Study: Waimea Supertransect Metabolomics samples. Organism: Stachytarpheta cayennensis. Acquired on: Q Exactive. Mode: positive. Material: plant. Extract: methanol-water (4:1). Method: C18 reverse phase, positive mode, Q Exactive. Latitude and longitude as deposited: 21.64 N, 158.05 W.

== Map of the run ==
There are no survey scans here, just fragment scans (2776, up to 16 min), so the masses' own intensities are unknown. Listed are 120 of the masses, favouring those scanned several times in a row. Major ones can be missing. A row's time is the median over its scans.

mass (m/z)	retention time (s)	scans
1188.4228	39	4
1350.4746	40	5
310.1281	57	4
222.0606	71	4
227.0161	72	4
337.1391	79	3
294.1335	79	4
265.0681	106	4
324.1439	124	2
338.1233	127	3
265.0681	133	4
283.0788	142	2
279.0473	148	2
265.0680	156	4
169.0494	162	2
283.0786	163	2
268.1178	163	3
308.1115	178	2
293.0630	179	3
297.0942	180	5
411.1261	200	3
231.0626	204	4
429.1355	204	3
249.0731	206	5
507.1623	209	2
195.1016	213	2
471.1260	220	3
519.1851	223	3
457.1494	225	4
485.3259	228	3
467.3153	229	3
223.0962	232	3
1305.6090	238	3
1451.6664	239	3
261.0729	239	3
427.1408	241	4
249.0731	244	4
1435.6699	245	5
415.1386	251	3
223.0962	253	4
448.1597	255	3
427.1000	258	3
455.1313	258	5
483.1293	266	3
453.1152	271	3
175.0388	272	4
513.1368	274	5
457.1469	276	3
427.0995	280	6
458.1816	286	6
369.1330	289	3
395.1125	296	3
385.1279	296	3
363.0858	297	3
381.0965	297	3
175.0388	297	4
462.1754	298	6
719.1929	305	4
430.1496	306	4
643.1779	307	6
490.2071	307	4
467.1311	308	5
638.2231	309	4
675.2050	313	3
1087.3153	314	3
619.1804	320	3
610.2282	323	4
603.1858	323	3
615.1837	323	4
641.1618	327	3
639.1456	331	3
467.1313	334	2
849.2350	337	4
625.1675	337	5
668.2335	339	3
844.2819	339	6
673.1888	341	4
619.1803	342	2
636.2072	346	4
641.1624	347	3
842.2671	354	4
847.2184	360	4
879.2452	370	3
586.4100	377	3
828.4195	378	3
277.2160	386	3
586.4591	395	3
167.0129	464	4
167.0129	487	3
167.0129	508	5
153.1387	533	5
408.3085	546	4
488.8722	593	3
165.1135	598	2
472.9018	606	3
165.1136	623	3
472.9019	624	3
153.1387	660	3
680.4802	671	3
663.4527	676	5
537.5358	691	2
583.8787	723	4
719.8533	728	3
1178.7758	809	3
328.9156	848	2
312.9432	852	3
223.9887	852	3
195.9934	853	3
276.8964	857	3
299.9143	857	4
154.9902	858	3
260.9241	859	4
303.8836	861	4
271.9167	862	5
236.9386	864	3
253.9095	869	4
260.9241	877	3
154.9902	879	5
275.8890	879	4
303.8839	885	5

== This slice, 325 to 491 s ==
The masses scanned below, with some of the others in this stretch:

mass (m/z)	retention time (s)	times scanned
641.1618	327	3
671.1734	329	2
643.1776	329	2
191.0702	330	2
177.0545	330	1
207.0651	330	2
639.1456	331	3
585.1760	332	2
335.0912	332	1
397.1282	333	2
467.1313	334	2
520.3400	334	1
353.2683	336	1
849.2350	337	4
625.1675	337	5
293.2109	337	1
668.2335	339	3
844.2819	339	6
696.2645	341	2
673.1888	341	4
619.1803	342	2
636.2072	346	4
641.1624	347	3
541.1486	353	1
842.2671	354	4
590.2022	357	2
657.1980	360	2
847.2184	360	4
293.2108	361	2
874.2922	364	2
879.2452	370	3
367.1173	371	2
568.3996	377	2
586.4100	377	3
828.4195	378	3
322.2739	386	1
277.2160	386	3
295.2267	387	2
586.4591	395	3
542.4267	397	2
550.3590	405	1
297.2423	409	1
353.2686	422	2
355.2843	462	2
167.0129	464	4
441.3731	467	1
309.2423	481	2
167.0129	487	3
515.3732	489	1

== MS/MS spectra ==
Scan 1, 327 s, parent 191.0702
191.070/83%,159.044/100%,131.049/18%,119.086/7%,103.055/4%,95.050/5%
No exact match. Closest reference: Sinapyl alcohol, COc1cc(C=CCO)cc(OC)c1O ([M+H-H2O]+ 193.0859), shifted by -2.0157 (-H2). That gives C11H11O3+. The formula is firmer than the structure.
Peaks:
191.070 precursor
159.044 C10H7O2+ (loss of CH4O)
131.049 C9H7O+ (loss of C2H4O2)
119.086 C9H11+ (loss of C2O3)
103.055 C8H7+ (loss of C3H4O3)
95.050 C6H7O+ (loss of C5H4O2)

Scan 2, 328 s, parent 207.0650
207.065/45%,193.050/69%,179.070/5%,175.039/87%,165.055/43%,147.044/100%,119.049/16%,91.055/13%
Ion formula C11H11O4+; adduct and structure open.
Peaks:
207.065 precursor
193.050 C10H9O4+ (loss of CH2)
179.070 C10H11O3+ (loss of CO)
175.039 C10H7O3+ (loss of CH4O)
165.055 C9H9O3+ (loss of C2H2O)
147.044 C9H7O2+ (loss of C2H4O2)
119.049 C8H7O+ (loss of C3H4O3)
91.055 C7H7+

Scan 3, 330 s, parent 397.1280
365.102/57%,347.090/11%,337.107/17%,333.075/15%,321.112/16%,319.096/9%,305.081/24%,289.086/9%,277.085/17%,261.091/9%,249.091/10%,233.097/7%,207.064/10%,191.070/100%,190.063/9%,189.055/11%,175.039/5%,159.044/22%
Ion formula C22H21O7+; adduct and structure open.
Peaks:
365.102 C21H17O6+ (loss of CH4O)
333.075 C20H13O5+
321.112 C20H17O4+ (loss of C2H4O3)
319.096 C20H15O4+ (loss of C2H6O3)
305.081 C19H13O4+ (loss of C3H8O3)
289.086 C19H13O3+
249.091 C17H13O2+
233.097 C17H13O+
191.070 C11H11O3+
189.055 C11H9O3+
175.039 C10H7O3+
159.044 C10H7O2+
Candidates for C22H20O7 [M+H]+, with the chance of each:
13% Preussomerin YT2, COC1CCC23Oc4cccc5c4C(Oc4ccc(O)c1c42)(O3)C(OC)CC5=O
3% COC(=O)C1=COC2OC3C(=Cc4ccc(C)c(OC)c4)C(=O)OC34C=CC1C24
84% something else

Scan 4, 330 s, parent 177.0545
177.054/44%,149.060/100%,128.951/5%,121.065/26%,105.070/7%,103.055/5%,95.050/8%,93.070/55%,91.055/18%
Ion formula C10H9O3+; adduct and structure open. Likely class: Benzofurans. May be an in-source fragment.
Peaks:
177.054 precursor
149.060 C9H9O2+ (loss of CO)
121.065 C8H9O+ (loss of C2O2)
105.070 C8H9+ (loss of C2O3)
103.055 C8H7+ (loss of C2H2O3)
95.050 C6H7O+ (loss of C4H2O2)
93.070 C7H9+ (loss of C3O3)
91.055 C7H7+ (loss of C3H2O3)

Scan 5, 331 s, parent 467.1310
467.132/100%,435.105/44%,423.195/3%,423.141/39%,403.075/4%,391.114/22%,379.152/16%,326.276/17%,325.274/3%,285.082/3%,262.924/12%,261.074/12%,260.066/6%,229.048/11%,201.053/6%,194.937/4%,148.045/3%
Ion C23H24NaO9+, likely [M+Na]+ of C23H24O9; structure open.
Peaks:
467.132 precursor
435.105 C22H20NaO8+ (loss of CH4O)
379.152 C21H24NaO5+ (loss of C2O4)
261.074 C12H14NaO5+
260.066 C12H13NaO5+•
229.048 C11H10NaO4+
201.053 C10H10NaO3+

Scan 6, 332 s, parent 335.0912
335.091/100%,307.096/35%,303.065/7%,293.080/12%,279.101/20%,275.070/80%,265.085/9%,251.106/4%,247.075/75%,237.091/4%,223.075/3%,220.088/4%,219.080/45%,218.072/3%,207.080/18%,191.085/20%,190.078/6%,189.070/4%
Ion formula C20H15O5+; adduct and structure open.
Peaks:
335.091 precursor
307.096 C19H15O4+ (loss of CO)
303.065 C19H11O4+ (loss of CH4O)
279.101 C18H15O3+ (loss of C2O2)
275.070 C18H11O3+ (loss of C2H4O2)
251.106 C17H15O2+ (loss of C3O3)
247.075 C17H11O2+ (loss of C3H4O3)
237.091 C16H13O2+ (loss of C4H2O3)
223.075 C15H11O2+
219.080 C16H11O+
207.080 C15H11O+
191.085 C15H11+
189.070 C15H9+

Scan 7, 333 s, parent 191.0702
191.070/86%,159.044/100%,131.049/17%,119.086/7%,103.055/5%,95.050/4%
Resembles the [M+H-H2O]+ spectrum of Sinapyl alcohol (COc1cc(C=CCO)cc(OC)c1O, m/z 193.0859); the precursor differs by -H2. Ion formula C11H11O3+. The scaffold is a hypothesis.
Peaks:
191.070 precursor
159.044 C10H7O2+ (loss of CH4O)
131.049 C9H7O+ (loss of C2H4O2)
119.086 C9H11+ (loss of C2O3)
103.055 C8H7+ (loss of C3H4O3)
95.050 C6H7O+ (loss of C5H4O2)

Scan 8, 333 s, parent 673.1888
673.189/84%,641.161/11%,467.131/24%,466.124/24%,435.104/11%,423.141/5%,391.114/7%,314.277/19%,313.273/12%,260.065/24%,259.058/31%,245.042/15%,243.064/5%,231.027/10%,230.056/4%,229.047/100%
Ion C34H34NaO13+, likely [M+Na]+ of C34H34O13; structure open.
Peaks:
673.189 precursor
466.124 C23H23NaO9+•
423.141 C22H24NaO7+
260.065 C12H13NaO5+•
259.058 C12H12NaO5+
245.042 C11H10NaO5+
243.064 C12H12NaO4+
231.027 C10H8NaO5+
229.047 C11H10NaO4+

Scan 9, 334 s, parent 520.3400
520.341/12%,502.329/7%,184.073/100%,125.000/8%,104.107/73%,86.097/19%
lysophosphatidylcholine; LPC 18:2; C26H50NO7P; [M+H]+.
Peaks:
520.341 precursor
502.329 C26H49NO6P+ (loss of H2O)
184.073 C5H15NO4P+
125.000 C2H6O4P+
104.107 C5H14NO+
86.097 C5H12N+

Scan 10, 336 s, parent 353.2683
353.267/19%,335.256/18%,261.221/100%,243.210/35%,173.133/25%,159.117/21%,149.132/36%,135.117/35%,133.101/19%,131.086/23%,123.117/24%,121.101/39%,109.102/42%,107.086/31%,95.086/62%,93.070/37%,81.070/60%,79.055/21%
Ion formula C21H37O4+; adduct and structure open. Likely class: Fatty Acyls.
Peaks:
353.267 precursor
261.221 C18H29O+ (loss of C3H8O3)
243.210 C18H27+
173.133 C13H17+
159.117 C12H15+
149.132 C11H17+
135.117 C10H15+
133.101 C10H13+
131.086 C10H11+
123.117 C9H15+
121.101 C9H13+
109.102 C8H13+
107.086 C8H11+
95.086 C7H11+
93.070 C7H9+
81.070 C6H9+
79.055 C6H7+

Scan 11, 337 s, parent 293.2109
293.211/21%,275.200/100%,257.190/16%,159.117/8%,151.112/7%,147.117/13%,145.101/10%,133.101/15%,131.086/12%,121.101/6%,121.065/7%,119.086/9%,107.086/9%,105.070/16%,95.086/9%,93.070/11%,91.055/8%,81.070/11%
Ion C18H29O3+, likely [M+H]+ of C18H28O3; structure open.
Peaks:
293.211 precursor
275.200 C18H27O2+ (loss of H2O)
257.190 C18H25O+ (loss of 2 H2O)
159.117 C12H15+
151.112 C10H15O+
147.117 C11H15+
145.101 C11H13+
133.101 C10H13+
131.086 C10H11+
121.101 C9H13+
121.065 C8H9O+
119.086 C9H11+
107.086 C8H11+
105.070 C8H9+
95.086 C7H11+
93.070 C7H9+
91.055 C7H7+
81.070 C6H9+
Candidates for C18H28O3 [M+H]+, with the chance of each:
8% 10-OPDA, CCC=CCC1C=CC(=O)C1CCCCCCCC(=O)O
8% 8-[3-oxo-2-[(E)-pent-2-enyl]cyclopenten-1-yl]octanoic acid, CCC=CCC1=C(CCCCCCCC(=O)O)CCC1=O
84% something else

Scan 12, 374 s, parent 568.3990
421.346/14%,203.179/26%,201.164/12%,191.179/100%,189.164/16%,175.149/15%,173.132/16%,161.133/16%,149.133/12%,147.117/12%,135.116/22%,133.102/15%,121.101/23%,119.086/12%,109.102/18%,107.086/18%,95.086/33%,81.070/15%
Ion formula C35H54NO5+; adduct and structure open. Likely class: Prenol lipids.
Peaks:
421.346 C30H45O+
203.179 C15H23+
201.164 C15H21+
191.179 C14H23+
189.164 C14H21+
175.149 C13H19+
173.132 C13H17+
161.133 C12H17+
149.133 C11H17+
147.117 C11H15+
135.116 C10H15+
133.102 C10H13+
121.101 C9H13+
119.086 C9H11+
109.102 C8H13+
107.086 C8H11+
95.086 C7H11+
81.070 C6H9+
Candidates for C35H55NO6 [M+H-H2O]+, with the chance of each:
10% CC1CCC2(C(=O)NC(CCC(=O)O)C(=O)O)CCC3(C)C(=CCC4C5(C)CCC(O)C(C)(C)C5CCC43C)C2C1C
8% C=C(C)C1CCC2(C(=O)NC(CCC(=O)O)C(=O)O)CCC3(C)C(CCC4C5(C)CCC(O)C(C)(C)C5CCC43C)C12
6% CC1(C)CCC2(C(=O)NC(CCC(=O)O)C(=O)O)CCC3(C)C(=CCC4C5(C)CCC(O)C(C)(C)C5CCC43C)C2C1
76% something else

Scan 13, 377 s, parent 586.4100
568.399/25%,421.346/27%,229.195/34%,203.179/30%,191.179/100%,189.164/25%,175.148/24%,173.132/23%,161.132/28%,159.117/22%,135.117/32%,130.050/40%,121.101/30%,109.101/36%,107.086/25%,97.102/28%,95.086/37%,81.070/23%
Ion C35H56NO6+, likely [M+H]+ of C35H55NO6; structure open.
Peaks:
568.399 C35H54NO5+ (loss of H2O)
421.346 C30H45O+
229.195 C17H25+
203.179 C15H23+
191.179 C14H23+
189.164 C14H21+
175.148 C13H19+
173.132 C13H17+
161.132 C12H17+
159.117 C12H15+
135.117 C10H15+
130.050 C5H8NO3+
121.101 C9H13+
109.101 C8H13+
107.086 C8H11+
97.102 C7H13+
95.086 C7H11+
81.070 C6H9+

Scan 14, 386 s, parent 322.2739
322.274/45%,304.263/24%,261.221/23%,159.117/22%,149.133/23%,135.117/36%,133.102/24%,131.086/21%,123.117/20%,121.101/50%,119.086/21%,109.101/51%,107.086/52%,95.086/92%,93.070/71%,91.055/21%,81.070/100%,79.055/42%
Ion formula C20H36NO2+; adduct and structure open.
Peaks:
322.274 precursor
159.117 C12H15+
149.133 C11H17+
135.117 C10H15+
133.102 C10H13+
131.086 C10H11+
123.117 C9H15+
121.101 C9H13+
119.086 C9H11+
109.101 C8H13+
107.086 C8H11+
95.086 C7H11+
93.070 C7H9+
91.055 C7H7+
81.070 C6H9+
79.055 C6H7+

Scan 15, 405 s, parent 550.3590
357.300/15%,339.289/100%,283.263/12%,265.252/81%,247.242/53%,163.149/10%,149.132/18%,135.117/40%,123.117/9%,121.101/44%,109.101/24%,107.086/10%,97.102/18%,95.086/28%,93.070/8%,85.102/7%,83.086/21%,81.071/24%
Ion C27H52NO10+, likely [M+NH4]+ of C27H48O10; structure open.
Peaks:
357.300 C21H41O4+
339.289 C21H39O3+
283.263 C18H35O2+
265.252 C18H33O+
247.242 C18H31+
163.149 C12H19+
149.132 C11H17+
135.117 C10H15+
123.117 C9H15+
121.101 C9H13+
109.101 C8H13+
107.086 C8H11+
97.102 C7H13+
95.086 C7H11+
93.070 C7H9+
85.102 C6H13+
83.086 C6H11+
81.071 C6H9+
Candidates for C27H48O10 [M+NH4]+, with the chance of each:
6% CCCCCCCCC=CCCCCCCCC(=O)OCC(O)COC1OC(C(=O)O)C(O)C(O)C1O (in silico)
6% CCCCCCCCC=CCCCCCCCC(=O)OCC(CO)OC1OC(C(=O)O)C(O)C(O)C1O (in silico)
88% something else

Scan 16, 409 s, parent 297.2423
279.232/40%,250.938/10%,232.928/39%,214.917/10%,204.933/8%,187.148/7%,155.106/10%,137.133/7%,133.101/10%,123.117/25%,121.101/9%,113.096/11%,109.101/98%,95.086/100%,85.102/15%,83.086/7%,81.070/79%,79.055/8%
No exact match. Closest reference: FA 18:3 ([M+H]+ 279.2319), shifted by +18.0106 (+H2O). Ion formula C18H33O3+. The link is tentative.
Peaks:
279.232 C18H31O2+ (loss of H2O)
155.106 C9H15O2+
137.133 C10H17+
133.101 C10H13+
123.117 C9H15+
121.101 C9H13+
113.096 C7H13O+
109.101 C8H13+
95.086 C7H11+
83.086 C6H11+
81.070 C6H9+
79.055 C6H7+

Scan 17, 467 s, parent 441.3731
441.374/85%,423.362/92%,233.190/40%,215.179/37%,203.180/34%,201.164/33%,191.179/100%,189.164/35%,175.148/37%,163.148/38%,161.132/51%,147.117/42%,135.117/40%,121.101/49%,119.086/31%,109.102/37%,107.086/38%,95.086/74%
Ion formula C30H49O2+; adduct and structure open.
Peaks:
441.374 precursor
423.362 C30H47O+ (loss of H2O)
233.190 C16H25O+
215.179 C16H23+
203.180 C15H23+
201.164 C15H21+
191.179 C14H23+
189.164 C14H21+
175.148 C13H19+
163.148 C12H19+
161.132 C12H17+
147.117 C11H15+
135.117 C10H15+
121.101 C9H13+
119.086 C9H11+
109.102 C8H13+
107.086 C8H11+
95.086 C7H11+

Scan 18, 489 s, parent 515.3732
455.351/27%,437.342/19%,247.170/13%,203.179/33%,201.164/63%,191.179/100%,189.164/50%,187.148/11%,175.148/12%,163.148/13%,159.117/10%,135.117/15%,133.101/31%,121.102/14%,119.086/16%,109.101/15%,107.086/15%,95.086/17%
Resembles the [M+H]+ spectrum of Ursolic acid 3-acetate (CC(=O)OC1CCC2(C)C(CCC3(C)C2CC=C2C4C(C)C(C)CCC4(C(=O)O)CCC23C)C1(C)C, m/z 499.3782); the precursor differs by +O. So [M+H]+ of C32H50O5. Suggests an extra oxygen (hydroxylated or oxidized form). The scaffold is a hypothesis.
Peaks:
247.170 C16H23O2+
203.179 C15H23+
201.164 C15H21+
191.179 C14H23+
189.164 C14H21+
175.148 C13H19+
163.148 C12H19+
159.117 C12H15+
135.117 C10H15+
133.101 C10H13+
121.102 C9H13+
119.086 C9H11+
109.101 C8H13+
107.086 C8H11+
95.086 C7H11+

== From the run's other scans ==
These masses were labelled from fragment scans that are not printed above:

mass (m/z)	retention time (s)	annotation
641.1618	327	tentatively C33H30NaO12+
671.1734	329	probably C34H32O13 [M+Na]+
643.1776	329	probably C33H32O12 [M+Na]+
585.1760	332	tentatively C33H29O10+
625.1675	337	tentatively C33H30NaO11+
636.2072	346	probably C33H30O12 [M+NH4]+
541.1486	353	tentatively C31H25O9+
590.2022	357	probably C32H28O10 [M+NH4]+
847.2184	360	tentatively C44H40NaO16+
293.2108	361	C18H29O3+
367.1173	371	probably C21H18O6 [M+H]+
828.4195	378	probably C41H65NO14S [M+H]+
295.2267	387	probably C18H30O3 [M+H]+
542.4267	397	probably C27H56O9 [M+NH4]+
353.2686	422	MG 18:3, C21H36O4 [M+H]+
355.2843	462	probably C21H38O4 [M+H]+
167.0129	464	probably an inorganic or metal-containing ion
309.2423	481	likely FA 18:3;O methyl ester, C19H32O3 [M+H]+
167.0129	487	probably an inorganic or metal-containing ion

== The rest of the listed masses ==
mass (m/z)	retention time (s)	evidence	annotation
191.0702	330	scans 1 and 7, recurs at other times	C11H11O3+ (perhaps background, or a peak's tail)
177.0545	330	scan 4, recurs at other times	C10H9O3+ (perhaps background, or a peak's tail)
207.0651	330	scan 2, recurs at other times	C11H11O4+ (perhaps background, or a peak's tail)
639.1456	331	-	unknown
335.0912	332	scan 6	C20H15O5+
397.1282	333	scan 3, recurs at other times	C22H21O7+ (perhaps background, or a peak's tail)
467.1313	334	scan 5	probably C23H24O9 [M+Na]+
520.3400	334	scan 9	LPC 18:2, C26H50NO7P [M+H]+
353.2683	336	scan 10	C21H37O4+
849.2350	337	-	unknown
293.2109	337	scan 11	probably C18H28O3 [M+H]+
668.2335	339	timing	probably [M+NH4]+ of the molecule that gives 673.1888 (C34H34O13)
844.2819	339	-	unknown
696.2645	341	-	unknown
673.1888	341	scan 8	probably C34H34O13 [M+Na]+
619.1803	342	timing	probably [M+H]+ of the molecule that gives 636.2072 (C33H30O12)
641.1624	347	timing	probably [M+Na]+ of the molecule that gives 636.2072 (C33H30O12)
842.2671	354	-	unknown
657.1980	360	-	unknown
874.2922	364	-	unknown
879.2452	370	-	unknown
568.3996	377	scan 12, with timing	probably [M+H-H2O]+ of the molecule that gives 586.4100 (C35H55NO6)
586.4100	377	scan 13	probably C35H55NO6 [M+H]+
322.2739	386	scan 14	C20H36NO2+
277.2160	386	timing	probably [M+H-H2O]+ of the molecule that gives 295.2267 (C18H30O3)
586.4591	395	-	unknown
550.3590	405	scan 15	probably C27H48O10 [M+NH4]+
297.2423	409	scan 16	C18H33O3+
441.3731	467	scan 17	C30H49O2+
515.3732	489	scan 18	probably C32H50O5 [M+H]+

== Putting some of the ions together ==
- At 341 s, 2 masses probably come from one molecule, C34H34O13: 673.1888 [M+Na]+ and 668.2335 [M+NH4]+.
- At 346 s, 3 masses probably come from one molecule, C33H30O12: 636.2072 [M+NH4]+, 619.1803 [M+H]+ and 641.1624 [M+Na]+.
- At 377 s, 2 masses probably come from one molecule, C35H55NO6: 586.4100 [M+H]+ and 568.3996 [M+H-H2O]+.
- At 387 s, 2 masses probably come from one molecule, C18H30O3: 295.2267 [M+H]+ and 277.2160 [M+H-H2O]+.